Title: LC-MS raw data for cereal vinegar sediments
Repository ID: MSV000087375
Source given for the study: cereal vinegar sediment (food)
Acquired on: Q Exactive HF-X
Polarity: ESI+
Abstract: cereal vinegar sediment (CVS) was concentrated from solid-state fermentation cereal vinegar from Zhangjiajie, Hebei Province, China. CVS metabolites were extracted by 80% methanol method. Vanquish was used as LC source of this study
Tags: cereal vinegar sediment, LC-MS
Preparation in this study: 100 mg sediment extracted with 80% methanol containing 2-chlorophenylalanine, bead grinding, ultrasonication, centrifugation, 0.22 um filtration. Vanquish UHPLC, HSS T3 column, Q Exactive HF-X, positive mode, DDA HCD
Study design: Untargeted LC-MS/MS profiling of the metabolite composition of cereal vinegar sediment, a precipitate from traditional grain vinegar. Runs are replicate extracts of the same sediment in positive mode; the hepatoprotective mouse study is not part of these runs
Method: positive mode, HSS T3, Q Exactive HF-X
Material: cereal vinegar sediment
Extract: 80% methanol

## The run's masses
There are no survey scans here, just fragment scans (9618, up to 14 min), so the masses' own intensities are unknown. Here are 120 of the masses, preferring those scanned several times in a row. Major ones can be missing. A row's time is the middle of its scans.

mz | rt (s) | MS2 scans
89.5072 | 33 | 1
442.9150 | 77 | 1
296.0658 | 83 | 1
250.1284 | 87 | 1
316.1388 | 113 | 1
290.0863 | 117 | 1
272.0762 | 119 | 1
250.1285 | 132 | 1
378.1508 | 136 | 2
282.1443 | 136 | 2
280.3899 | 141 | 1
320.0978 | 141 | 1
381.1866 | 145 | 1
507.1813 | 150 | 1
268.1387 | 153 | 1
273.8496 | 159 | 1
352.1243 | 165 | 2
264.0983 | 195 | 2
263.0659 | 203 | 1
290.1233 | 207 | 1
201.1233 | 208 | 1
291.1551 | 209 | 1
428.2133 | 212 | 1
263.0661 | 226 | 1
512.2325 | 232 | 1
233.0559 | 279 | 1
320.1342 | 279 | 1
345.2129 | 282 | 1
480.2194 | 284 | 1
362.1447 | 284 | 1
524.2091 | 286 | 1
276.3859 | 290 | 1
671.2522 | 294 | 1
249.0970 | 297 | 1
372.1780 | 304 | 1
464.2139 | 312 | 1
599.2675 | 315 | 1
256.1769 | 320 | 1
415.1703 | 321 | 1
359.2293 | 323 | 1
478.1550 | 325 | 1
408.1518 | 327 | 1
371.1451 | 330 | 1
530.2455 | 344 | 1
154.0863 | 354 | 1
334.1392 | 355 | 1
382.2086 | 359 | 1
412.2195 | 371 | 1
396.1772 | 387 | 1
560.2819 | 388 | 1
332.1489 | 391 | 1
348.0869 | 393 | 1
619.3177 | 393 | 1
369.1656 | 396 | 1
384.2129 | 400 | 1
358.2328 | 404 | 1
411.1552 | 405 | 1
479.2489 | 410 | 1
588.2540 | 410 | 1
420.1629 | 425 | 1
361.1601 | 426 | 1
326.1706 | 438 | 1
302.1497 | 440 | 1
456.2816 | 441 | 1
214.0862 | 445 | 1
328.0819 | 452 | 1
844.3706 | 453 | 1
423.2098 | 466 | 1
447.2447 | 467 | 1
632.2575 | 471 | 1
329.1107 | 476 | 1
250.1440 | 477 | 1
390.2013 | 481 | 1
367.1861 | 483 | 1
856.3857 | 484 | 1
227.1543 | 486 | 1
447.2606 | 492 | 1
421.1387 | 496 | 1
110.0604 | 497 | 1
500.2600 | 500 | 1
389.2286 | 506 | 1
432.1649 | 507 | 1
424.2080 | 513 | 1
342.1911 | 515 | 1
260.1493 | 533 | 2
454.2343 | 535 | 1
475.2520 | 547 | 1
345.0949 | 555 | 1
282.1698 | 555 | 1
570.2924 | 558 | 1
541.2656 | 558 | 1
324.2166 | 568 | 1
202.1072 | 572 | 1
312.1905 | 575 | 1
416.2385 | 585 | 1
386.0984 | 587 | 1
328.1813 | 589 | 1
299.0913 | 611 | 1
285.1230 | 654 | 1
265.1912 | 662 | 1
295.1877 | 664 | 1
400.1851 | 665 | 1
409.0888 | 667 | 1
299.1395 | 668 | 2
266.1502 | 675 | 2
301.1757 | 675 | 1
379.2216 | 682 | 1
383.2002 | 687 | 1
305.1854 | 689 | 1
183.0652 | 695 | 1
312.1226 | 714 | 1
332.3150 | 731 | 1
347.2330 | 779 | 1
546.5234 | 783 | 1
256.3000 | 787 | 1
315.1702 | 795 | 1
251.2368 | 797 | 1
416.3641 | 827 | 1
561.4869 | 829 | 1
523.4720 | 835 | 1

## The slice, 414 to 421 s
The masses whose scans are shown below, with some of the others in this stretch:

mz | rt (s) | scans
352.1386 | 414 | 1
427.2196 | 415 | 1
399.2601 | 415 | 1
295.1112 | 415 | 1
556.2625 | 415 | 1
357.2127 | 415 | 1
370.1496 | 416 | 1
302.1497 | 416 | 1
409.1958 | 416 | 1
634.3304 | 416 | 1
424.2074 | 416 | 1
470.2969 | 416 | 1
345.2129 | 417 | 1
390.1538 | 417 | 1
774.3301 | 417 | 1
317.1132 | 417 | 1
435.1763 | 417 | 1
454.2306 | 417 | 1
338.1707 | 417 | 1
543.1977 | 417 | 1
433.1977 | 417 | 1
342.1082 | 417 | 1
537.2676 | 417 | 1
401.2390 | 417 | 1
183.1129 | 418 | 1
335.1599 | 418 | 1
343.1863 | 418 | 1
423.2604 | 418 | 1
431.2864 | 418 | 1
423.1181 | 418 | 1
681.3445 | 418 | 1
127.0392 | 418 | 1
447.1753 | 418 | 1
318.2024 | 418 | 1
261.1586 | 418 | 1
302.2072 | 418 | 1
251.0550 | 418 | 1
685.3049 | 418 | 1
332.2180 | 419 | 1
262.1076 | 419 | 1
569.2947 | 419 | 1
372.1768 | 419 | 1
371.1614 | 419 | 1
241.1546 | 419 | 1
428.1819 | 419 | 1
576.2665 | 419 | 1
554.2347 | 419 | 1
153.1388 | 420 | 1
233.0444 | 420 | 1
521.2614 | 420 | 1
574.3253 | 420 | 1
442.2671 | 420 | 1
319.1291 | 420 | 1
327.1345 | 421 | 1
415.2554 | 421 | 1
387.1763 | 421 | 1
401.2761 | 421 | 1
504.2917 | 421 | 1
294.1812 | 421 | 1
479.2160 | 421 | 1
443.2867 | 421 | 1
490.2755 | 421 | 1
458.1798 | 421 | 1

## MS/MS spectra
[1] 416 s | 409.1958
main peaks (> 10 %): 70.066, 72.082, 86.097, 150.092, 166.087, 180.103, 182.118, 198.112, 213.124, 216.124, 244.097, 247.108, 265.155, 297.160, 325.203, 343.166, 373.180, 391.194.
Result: By mass alone: 150.092 C9H12NO+, 86.097 C5H12N+, 72.082 C4H10N+, 70.066 C4H8N+. No formula scored well. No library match.

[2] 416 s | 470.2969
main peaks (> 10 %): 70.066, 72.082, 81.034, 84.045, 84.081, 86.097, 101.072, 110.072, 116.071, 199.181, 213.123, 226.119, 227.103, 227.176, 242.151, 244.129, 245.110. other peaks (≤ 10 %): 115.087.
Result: Ion C22H40N5O6+, likely [M+H]+ of C22H39N5O6; structure open.
Fragment ions: 70.066: C4H8N+; 72.082: C4H10N+; 81.034: C5H5O+; 84.045: C4H6NO+; 84.081: C5H10N+; 86.097: C5H12N+; 101.072: C4H9N2O+; 110.072: C5H8N3+; 115.087: C5H11N2O+; 116.071: C5H10NO2+; 199.181: C11H23N2O+; 213.123: C8H15N5O2+•; 226.119: C10H16N3O3+; 227.103: C10H15N2O4+; 227.176: C12H23N2O2+; 242.151: C11H20N3O3+

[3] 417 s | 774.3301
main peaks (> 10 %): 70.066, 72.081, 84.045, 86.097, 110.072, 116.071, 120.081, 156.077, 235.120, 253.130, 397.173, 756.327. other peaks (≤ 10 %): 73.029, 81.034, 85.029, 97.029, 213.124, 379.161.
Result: By mass alone: 156.077 C6H10N3O2+, 120.081 C8H10N+, 116.071 C5H10NO2+, 110.072 C5H8N3+, 97.029 C5H5O2+, 86.097 C5H12N+, 85.029 C4H5O2+, 84.045 C4H6NO+, 81.034 C5H5O+, 73.029 C3H5O2+, 72.081 C4H10N+, 70.066 C4H8N+. No formula scored well. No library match.

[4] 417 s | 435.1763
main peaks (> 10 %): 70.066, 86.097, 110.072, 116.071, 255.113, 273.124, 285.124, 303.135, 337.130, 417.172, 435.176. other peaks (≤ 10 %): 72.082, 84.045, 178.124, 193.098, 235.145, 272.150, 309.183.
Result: Neutral losses: C5H8O4 to 303.135, C6H10O5 to 273.124. By mass alone: 116.071 C5H10NO2+, 110.072 C5H8N3+, 86.097 C5H12N+, 84.045 C4H6NO+, 72.082 C4H10N+, 70.066 C4H8N+. No formula scored well. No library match.

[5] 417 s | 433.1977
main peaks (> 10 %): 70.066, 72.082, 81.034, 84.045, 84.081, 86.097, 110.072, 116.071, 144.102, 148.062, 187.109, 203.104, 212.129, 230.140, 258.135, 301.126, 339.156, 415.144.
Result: By mass alone: 144.102 C7H14NO2+, 116.071 C5H10NO2+, 110.072 C5H8N3+, 86.097 C5H12N+, 84.081 C5H10N+, 84.045 C4H6NO+, 81.034 C5H5O+, 72.082 C4H10N+, 70.066 C4H8N+. Ranked ion formulas (unconfirmed): C22H29N2O7+ 0.08. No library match.

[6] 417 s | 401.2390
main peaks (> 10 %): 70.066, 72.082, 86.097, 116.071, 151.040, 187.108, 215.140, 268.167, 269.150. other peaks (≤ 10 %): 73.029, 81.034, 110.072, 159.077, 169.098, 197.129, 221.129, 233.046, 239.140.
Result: Ion C18H33N4O6+, likely [M+H]+ of C18H32N4O6; structure open.
Fragment ions: 70.066: C4H8N+; 72.082: C4H10N+; 73.029: C3H5O2+; 81.034: C5H5O+; 86.097: C5H12N+; 110.072: C5H8N3+; 116.071: C5H10NO2+; 151.040: C8H7O3+; 159.077: C6H11N2O3+; 169.098: C8H13N2O2+; 187.108: C8H15N2O3+; 197.129: C10H17N2O2+; 215.140: C10H19N2O3+; 221.129: C12H17N2O2+; 239.140: C12H19N2O3+; 268.167: C13H22N3O3+; 269.150: C13H21N2O4+

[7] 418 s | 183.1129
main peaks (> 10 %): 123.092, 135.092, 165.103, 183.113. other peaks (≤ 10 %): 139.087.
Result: Composition C9H15N2O2+; not identified further.
Fragment ions: 123.092: C7H11N2+ (loss of C2H4O2); 135.092: C8H11N2+ (loss of CH4O2); 165.103: C9H13N2O+ (loss of H2O); 183.113: C9H15N2O2+ precursor

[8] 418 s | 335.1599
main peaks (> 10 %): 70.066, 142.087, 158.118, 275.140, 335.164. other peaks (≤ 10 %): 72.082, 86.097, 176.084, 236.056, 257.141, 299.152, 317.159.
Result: Ion C17H23N2O5+, likely [M+H]+ of C17H22N2O5; structure open.
Fragment ions: 70.066: C4H8N+; 86.097: C5H12N+; 142.087: C7H12NO2+; 158.118: C8H16NO2+; 236.056: C11H10NO5+ (loss of C6H13N); 275.140: C15H19N2O3+ (loss of C2H4O2); 335.164: C17H23N2O5+ precursor

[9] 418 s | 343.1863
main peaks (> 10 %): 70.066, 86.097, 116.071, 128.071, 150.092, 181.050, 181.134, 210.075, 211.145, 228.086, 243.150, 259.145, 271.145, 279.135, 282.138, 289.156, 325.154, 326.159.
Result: Ion C16H27N2O6+, likely [M+H]+ of C16H26N2O6; structure open.
Fragment ions: 70.066: C4H8N+; 86.097: C5H12N+; 116.071: C5H10NO2+; 128.071: C6H10NO2+; 150.092: C9H12NO+; 181.050: C9H9O4+; 181.134: C10H17N2O+; 211.145: C11H19N2O2+; 243.150: C15H19N2O+; 259.145: C15H19N2O2+; 271.145: C16H19N2O2+; 279.135: C14H19N2O4+; 289.156: C16H21N2O3+ (loss of 3 H2O); 325.154: C16H23NO6+•

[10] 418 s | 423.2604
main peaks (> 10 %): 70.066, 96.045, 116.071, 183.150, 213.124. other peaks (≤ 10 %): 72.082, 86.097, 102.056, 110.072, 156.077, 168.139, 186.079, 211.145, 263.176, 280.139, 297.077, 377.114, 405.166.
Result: Ion C21H35N4O5+, likely [M+H]+ of C21H34N4O5; structure open. Class: Polypeptides.
Fragment ions: 70.066: C4H8N+; 72.082: C4H10N+; 86.097: C5H12N+; 96.045: C5H6NO+; 110.072: C5H8N3+; 116.071: C5H10NO2+; 168.139: C10H18NO+; 183.150: C10H19N2O+; 211.145: C11H19N2O2+; 213.124: C10H17N2O3+; 263.176: C15H23N2O2+

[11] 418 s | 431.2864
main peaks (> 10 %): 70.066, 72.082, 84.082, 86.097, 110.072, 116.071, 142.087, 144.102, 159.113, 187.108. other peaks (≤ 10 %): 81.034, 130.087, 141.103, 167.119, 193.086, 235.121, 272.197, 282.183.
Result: Ion C20H39N4O6+, likely [M+H]+ of C20H38N4O6; structure open.
Fragment ions: 70.066: C4H8N+; 72.082: C4H10N+; 81.034: C5H5O+; 84.082: C5H10N+; 86.097: C5H12N+; 110.072: C5H8N3+; 116.071: C5H10NO2+; 130.087: C6H12NO2+; 141.103: C7H13N2O+; 142.087: C7H12NO2+; 144.102: C7H14NO2+; 159.113: C7H15N2O2+; 167.119: C9H15N2O+; 187.108: C8H15N2O3+; 193.086: C11H13O3+; 235.121: C11H15N4O2+; 272.197: C13H26N3O3+; 282.183: C14H24N3O3+

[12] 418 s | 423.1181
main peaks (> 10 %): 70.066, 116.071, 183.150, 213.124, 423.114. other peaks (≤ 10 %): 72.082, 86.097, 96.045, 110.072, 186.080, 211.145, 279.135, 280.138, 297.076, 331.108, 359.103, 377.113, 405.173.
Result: By mass alone: 116.071 C5H10NO2+, 86.097 C5H12N+, 70.066 C4H8N+. Ranked ion formulas (unconfirmed): C14H23N4O9S+ 0.14. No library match.

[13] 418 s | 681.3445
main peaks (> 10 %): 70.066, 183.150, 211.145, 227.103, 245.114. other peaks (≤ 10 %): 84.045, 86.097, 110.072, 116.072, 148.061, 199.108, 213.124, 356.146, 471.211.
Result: By mass alone: 86.097 C5H12N+, 70.066 C4H8N+. No formula scored well. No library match.

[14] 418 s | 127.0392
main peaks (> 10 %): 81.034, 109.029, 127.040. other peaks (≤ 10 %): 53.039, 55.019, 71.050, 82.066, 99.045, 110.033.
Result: Composition C6H7O3+; not identified further.
Fragment ions: 53.039: C4H5+ (loss of C2H2O3); 55.019: C3H3O+ (loss of C3H4O2); 71.050: C4H7O+ (loss of C2O2); 81.034: C5H5O+ (loss of CH2O2); 99.045: C5H7O2+ (loss of CO); 109.029: C6H5O2+ (loss of H2O); 127.040: C6H7O3+ precursor

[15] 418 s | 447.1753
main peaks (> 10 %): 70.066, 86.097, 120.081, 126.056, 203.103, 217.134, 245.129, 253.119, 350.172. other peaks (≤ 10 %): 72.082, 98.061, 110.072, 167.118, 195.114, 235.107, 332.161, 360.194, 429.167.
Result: By mass alone: 126.056 C6H8NO2+, 120.081 C8H10N+, 110.072 C5H8N3+, 98.061 C5H8NO+, 86.097 C5H12N+, 72.082 C4H10N+, 70.066 C4H8N+. Ranked ion formulas (unconfirmed): C21H24N6NaO4+ 0.09. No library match.

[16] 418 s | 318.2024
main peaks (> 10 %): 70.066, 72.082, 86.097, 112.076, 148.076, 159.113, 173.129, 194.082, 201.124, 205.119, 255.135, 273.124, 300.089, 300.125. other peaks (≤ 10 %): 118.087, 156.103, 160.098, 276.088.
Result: Ion C14H28N3O5+, likely [M+H]+ of C14H27N3O5; structure open.
Fragment ions: 70.066: C4H8N+; 72.082: C4H10N+; 86.097: C5H12N+; 112.076: C6H10NO+; 118.087: C5H12NO2+; 148.076: C9H10NO+; 156.103: C8H14NO2+; 159.113: C7H15N2O2+; 160.098: C7H14NO3+; 173.129: C8H17N2O2+; 201.124: C9H17N2O3+; 205.119: C8H17N2O4+; 255.135: C12H19N2O4+

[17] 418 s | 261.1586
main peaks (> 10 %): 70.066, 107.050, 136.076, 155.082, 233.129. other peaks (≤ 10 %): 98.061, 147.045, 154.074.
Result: Neutral losses: C2H4 to 233.129. By mass alone: 155.082 C7H11N2O2+, 136.076 C8H10NO+, 107.050 C7H7O+, 98.061 C5H8NO+, 70.066 C4H8N+. No formula scored well. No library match.

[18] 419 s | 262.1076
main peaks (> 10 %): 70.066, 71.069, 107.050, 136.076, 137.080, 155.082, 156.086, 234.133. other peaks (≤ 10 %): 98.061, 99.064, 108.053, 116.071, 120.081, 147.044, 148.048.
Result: Ion C14H16NO4+, likely [M+H]+ of C14H15NO4; structure open. This scan alone may not settle the call.
Fragment ions: 70.066: C4H8N+; 98.061: C5H8NO+; 107.050: C7H7O+; 116.071: C5H10NO2+; 120.081: C8H10N+; 136.076: C8H10NO+

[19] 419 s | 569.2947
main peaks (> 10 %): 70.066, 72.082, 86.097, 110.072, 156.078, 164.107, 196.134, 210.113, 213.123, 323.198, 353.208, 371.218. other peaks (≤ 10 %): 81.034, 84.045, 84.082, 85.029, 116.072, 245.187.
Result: By mass alone: 164.107 C10H14NO+, 116.072 C5H10NO2+, 110.072 C5H8N3+, 86.097 C5H12N+, 85.029 C4H5O2+, 84.045 C4H6NO+, 81.034 C5H5O+, 72.082 C4H10N+, 70.066 C4H8N+. No formula scored well. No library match.

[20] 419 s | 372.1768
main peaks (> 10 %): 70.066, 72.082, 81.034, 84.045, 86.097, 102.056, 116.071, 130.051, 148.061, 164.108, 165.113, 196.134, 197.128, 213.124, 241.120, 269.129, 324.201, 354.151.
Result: Ion C16H26N3O7+, likely [M+H]+ of C16H25N3O7; structure open.
Fragment ions: 70.066: C4H8N+; 72.082: C4H10N+; 81.034: C5H5O+; 84.045: C4H6NO+; 86.097: C5H12N+; 102.056: C4H8NO2+; 116.071: C5H10NO2+; 130.051: C5H8NO3+; 148.061: C5H10NO4+; 164.108: C10H14NO+; 165.113: C7H17O4+; 196.134: C11H18NO2+; 197.128: C10H17N2O2+; 213.124: C10H17N2O3+; 241.120: C11H17N2O4+

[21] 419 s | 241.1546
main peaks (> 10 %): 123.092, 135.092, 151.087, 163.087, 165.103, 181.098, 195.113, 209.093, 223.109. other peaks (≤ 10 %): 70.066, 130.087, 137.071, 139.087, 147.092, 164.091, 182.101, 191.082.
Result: Ion C12H21N2O3+, likely [M+H]+ of C12H20N2O3; structure open.
Fragment ions: 70.066: C4H8N+; 123.092: C7H11N2+; 135.092: C8H11N2+; 137.071: C7H9N2O+; 147.092: C9H11N2+; 151.087: C8H11N2O+ (loss of C4H10O2); 163.087: C9H11N2O+; 165.103: C9H13N2O+ (loss of C3H8O2); 181.098: C9H13N2O2+ (loss of C3H8O); 195.113: C10H15N2O2+ (loss of C2H6O)

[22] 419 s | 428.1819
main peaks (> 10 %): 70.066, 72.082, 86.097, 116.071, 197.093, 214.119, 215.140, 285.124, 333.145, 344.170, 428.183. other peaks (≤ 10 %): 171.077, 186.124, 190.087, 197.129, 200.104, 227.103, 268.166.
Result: Tentative composition C22H26N3O6+.
Chance of each structure for C22H25N3O6 [M+H]+: Hydrocycloprostatin B, COc1ccc2c3c([nH]c2c1)C(C=C(C)C)N1C(=O)C2(O)CCCN2C(=O)C1(O)C3O, p=13%; something else, p=87%
Fragment ions: 70.066: C4H8N+; 72.082: C4H10N+; 86.097: C5H12N+; 116.071: C5H10NO2+; 171.077: C7H11N2O3+; 186.124: C8H16N3O2+; 190.087: C11H12NO2+; 197.093: C9H13N2O3+; 197.129: C10H17N2O2+; 200.104: C8H14N3O3+; 214.119: C9H16N3O3+; 215.140: C10H19N2O3+; 227.103: C10H15N2O4+; 285.124: C16H17N2O3+; 333.145: C17H21N2O5+ (loss of C5H5NO); 428.183: C22H26N3O6+ precursor

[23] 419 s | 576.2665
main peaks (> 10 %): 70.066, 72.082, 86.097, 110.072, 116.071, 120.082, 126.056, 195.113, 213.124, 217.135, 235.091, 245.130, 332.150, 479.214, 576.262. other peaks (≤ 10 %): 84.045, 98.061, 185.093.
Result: Ion C27H38N5O9+, likely [M+H]+ of C27H37N5O9; structure open. Class: Polypeptides.
Fragment ions: 70.066: C4H8N+; 72.082: C4H10N+; 84.045: C4H6NO+; 86.097: C5H12N+; 98.061: C5H8NO+; 110.072: C5H8N3+; 116.071: C5H10NO2+; 120.082: C8H10N+; 126.056: C6H8NO2+; 185.093: C8H13N2O3+; 195.113: C10H15N2O2+; 213.124: C10H17N2O3+; 217.135: C13H17N2O+; 245.130: C14H17N2O2+; 332.150: C18H22NO5+; 479.214: C22H31N4O8+ (loss of C5H7NO)

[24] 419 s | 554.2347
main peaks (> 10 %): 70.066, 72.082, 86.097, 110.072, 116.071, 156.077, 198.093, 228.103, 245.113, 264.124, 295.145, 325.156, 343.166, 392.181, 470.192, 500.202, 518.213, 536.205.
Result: Ion C25H36N3O11+, likely [M+H]+ of C25H35N3O11; structure open. Class: Carboxylic acids and derivatives.
Fragment ions: 70.066: C4H8N+; 72.082: C4H10N+; 86.097: C5H12N+; 110.072: C5H8N3+; 116.071: C5H10NO2+; 156.077: C6H10N3O2+; 198.093: C13H12NO+; 228.103: C14H14NO2+; 264.124: C14H18NO4+; 295.145: C18H19N2O2+; 325.156: C19H21N2O3+; 343.166: C19H23N2O4+; 392.181: C16H28N2O9+•; 470.192: C21H30N2O10+•; 500.202: C22H32N2O11+•

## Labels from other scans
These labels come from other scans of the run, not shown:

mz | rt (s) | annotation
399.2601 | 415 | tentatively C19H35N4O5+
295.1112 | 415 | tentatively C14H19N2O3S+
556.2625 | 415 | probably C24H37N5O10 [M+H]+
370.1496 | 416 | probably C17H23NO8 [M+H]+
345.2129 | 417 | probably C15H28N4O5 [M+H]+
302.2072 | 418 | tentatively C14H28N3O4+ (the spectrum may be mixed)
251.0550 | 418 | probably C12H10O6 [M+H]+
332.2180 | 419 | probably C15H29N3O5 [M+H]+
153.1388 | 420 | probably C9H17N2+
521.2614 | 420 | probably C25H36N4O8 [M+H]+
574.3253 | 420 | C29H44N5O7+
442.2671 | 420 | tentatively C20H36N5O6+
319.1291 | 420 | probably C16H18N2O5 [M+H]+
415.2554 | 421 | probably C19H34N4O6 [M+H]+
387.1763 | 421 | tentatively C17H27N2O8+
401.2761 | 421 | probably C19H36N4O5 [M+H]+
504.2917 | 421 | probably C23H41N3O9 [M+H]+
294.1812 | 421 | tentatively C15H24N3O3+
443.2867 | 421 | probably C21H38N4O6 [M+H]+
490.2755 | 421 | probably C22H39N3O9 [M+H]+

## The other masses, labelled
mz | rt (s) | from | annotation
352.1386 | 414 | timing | probably [M+H-H2O]+ of the molecule that gives 370.1496 (C17H23NO8)
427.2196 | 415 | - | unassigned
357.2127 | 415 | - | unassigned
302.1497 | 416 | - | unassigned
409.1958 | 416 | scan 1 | unassigned
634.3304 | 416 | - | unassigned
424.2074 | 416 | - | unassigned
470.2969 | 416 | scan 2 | probably C22H39N5O6 [M+H]+
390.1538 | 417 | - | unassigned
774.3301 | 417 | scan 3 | unassigned
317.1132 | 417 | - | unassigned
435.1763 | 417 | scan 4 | unassigned
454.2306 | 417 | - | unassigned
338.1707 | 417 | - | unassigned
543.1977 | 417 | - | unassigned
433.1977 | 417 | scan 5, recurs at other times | unassigned (perhaps background, or a peak's tail)
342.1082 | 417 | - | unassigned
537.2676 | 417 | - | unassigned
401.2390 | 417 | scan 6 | probably C18H32N4O6 [M+H]+
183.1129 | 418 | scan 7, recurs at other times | C9H15N2O2+ (perhaps background, or a peak's tail)
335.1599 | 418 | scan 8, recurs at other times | probably C17H22N2O5 [M+H]+ (perhaps background, or a peak's tail)
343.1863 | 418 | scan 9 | probably C16H26N2O6 [M+H]+
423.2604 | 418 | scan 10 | probably C21H34N4O5 [M+H]+
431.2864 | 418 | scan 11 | probably C20H38N4O6 [M+H]+
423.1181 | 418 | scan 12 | unassigned
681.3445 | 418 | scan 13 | unassigned
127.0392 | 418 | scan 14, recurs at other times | C6H7O3+ (perhaps background, or a peak's tail)
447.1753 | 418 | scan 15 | unassigned
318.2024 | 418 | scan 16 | probably C14H27N3O5 [M+H]+
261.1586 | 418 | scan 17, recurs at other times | unassigned (perhaps background, or a peak's tail)
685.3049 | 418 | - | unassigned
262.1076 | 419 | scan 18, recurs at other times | probably C14H15NO4 [M+H]+ (perhaps background, or a peak's tail)
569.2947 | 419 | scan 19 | unassigned
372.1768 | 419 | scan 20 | probably C16H25N3O7 [M+H]+
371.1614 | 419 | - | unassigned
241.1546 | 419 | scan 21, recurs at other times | probably C12H20N2O3 [M+H]+ (perhaps background, or a peak's tail)
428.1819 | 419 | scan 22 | tentatively C22H26N3O6+
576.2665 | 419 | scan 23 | probably C27H37N5O9 [M+H]+
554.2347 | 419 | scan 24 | probably C25H35N3O11 [M+H]+
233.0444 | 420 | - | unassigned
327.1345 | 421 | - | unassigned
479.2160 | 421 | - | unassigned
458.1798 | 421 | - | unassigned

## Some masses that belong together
- At 416 s, 2 masses probably come from one molecule, C17H23NO8: 370.1496 [M+H]+ and 352.1386 [M+H-H2O]+.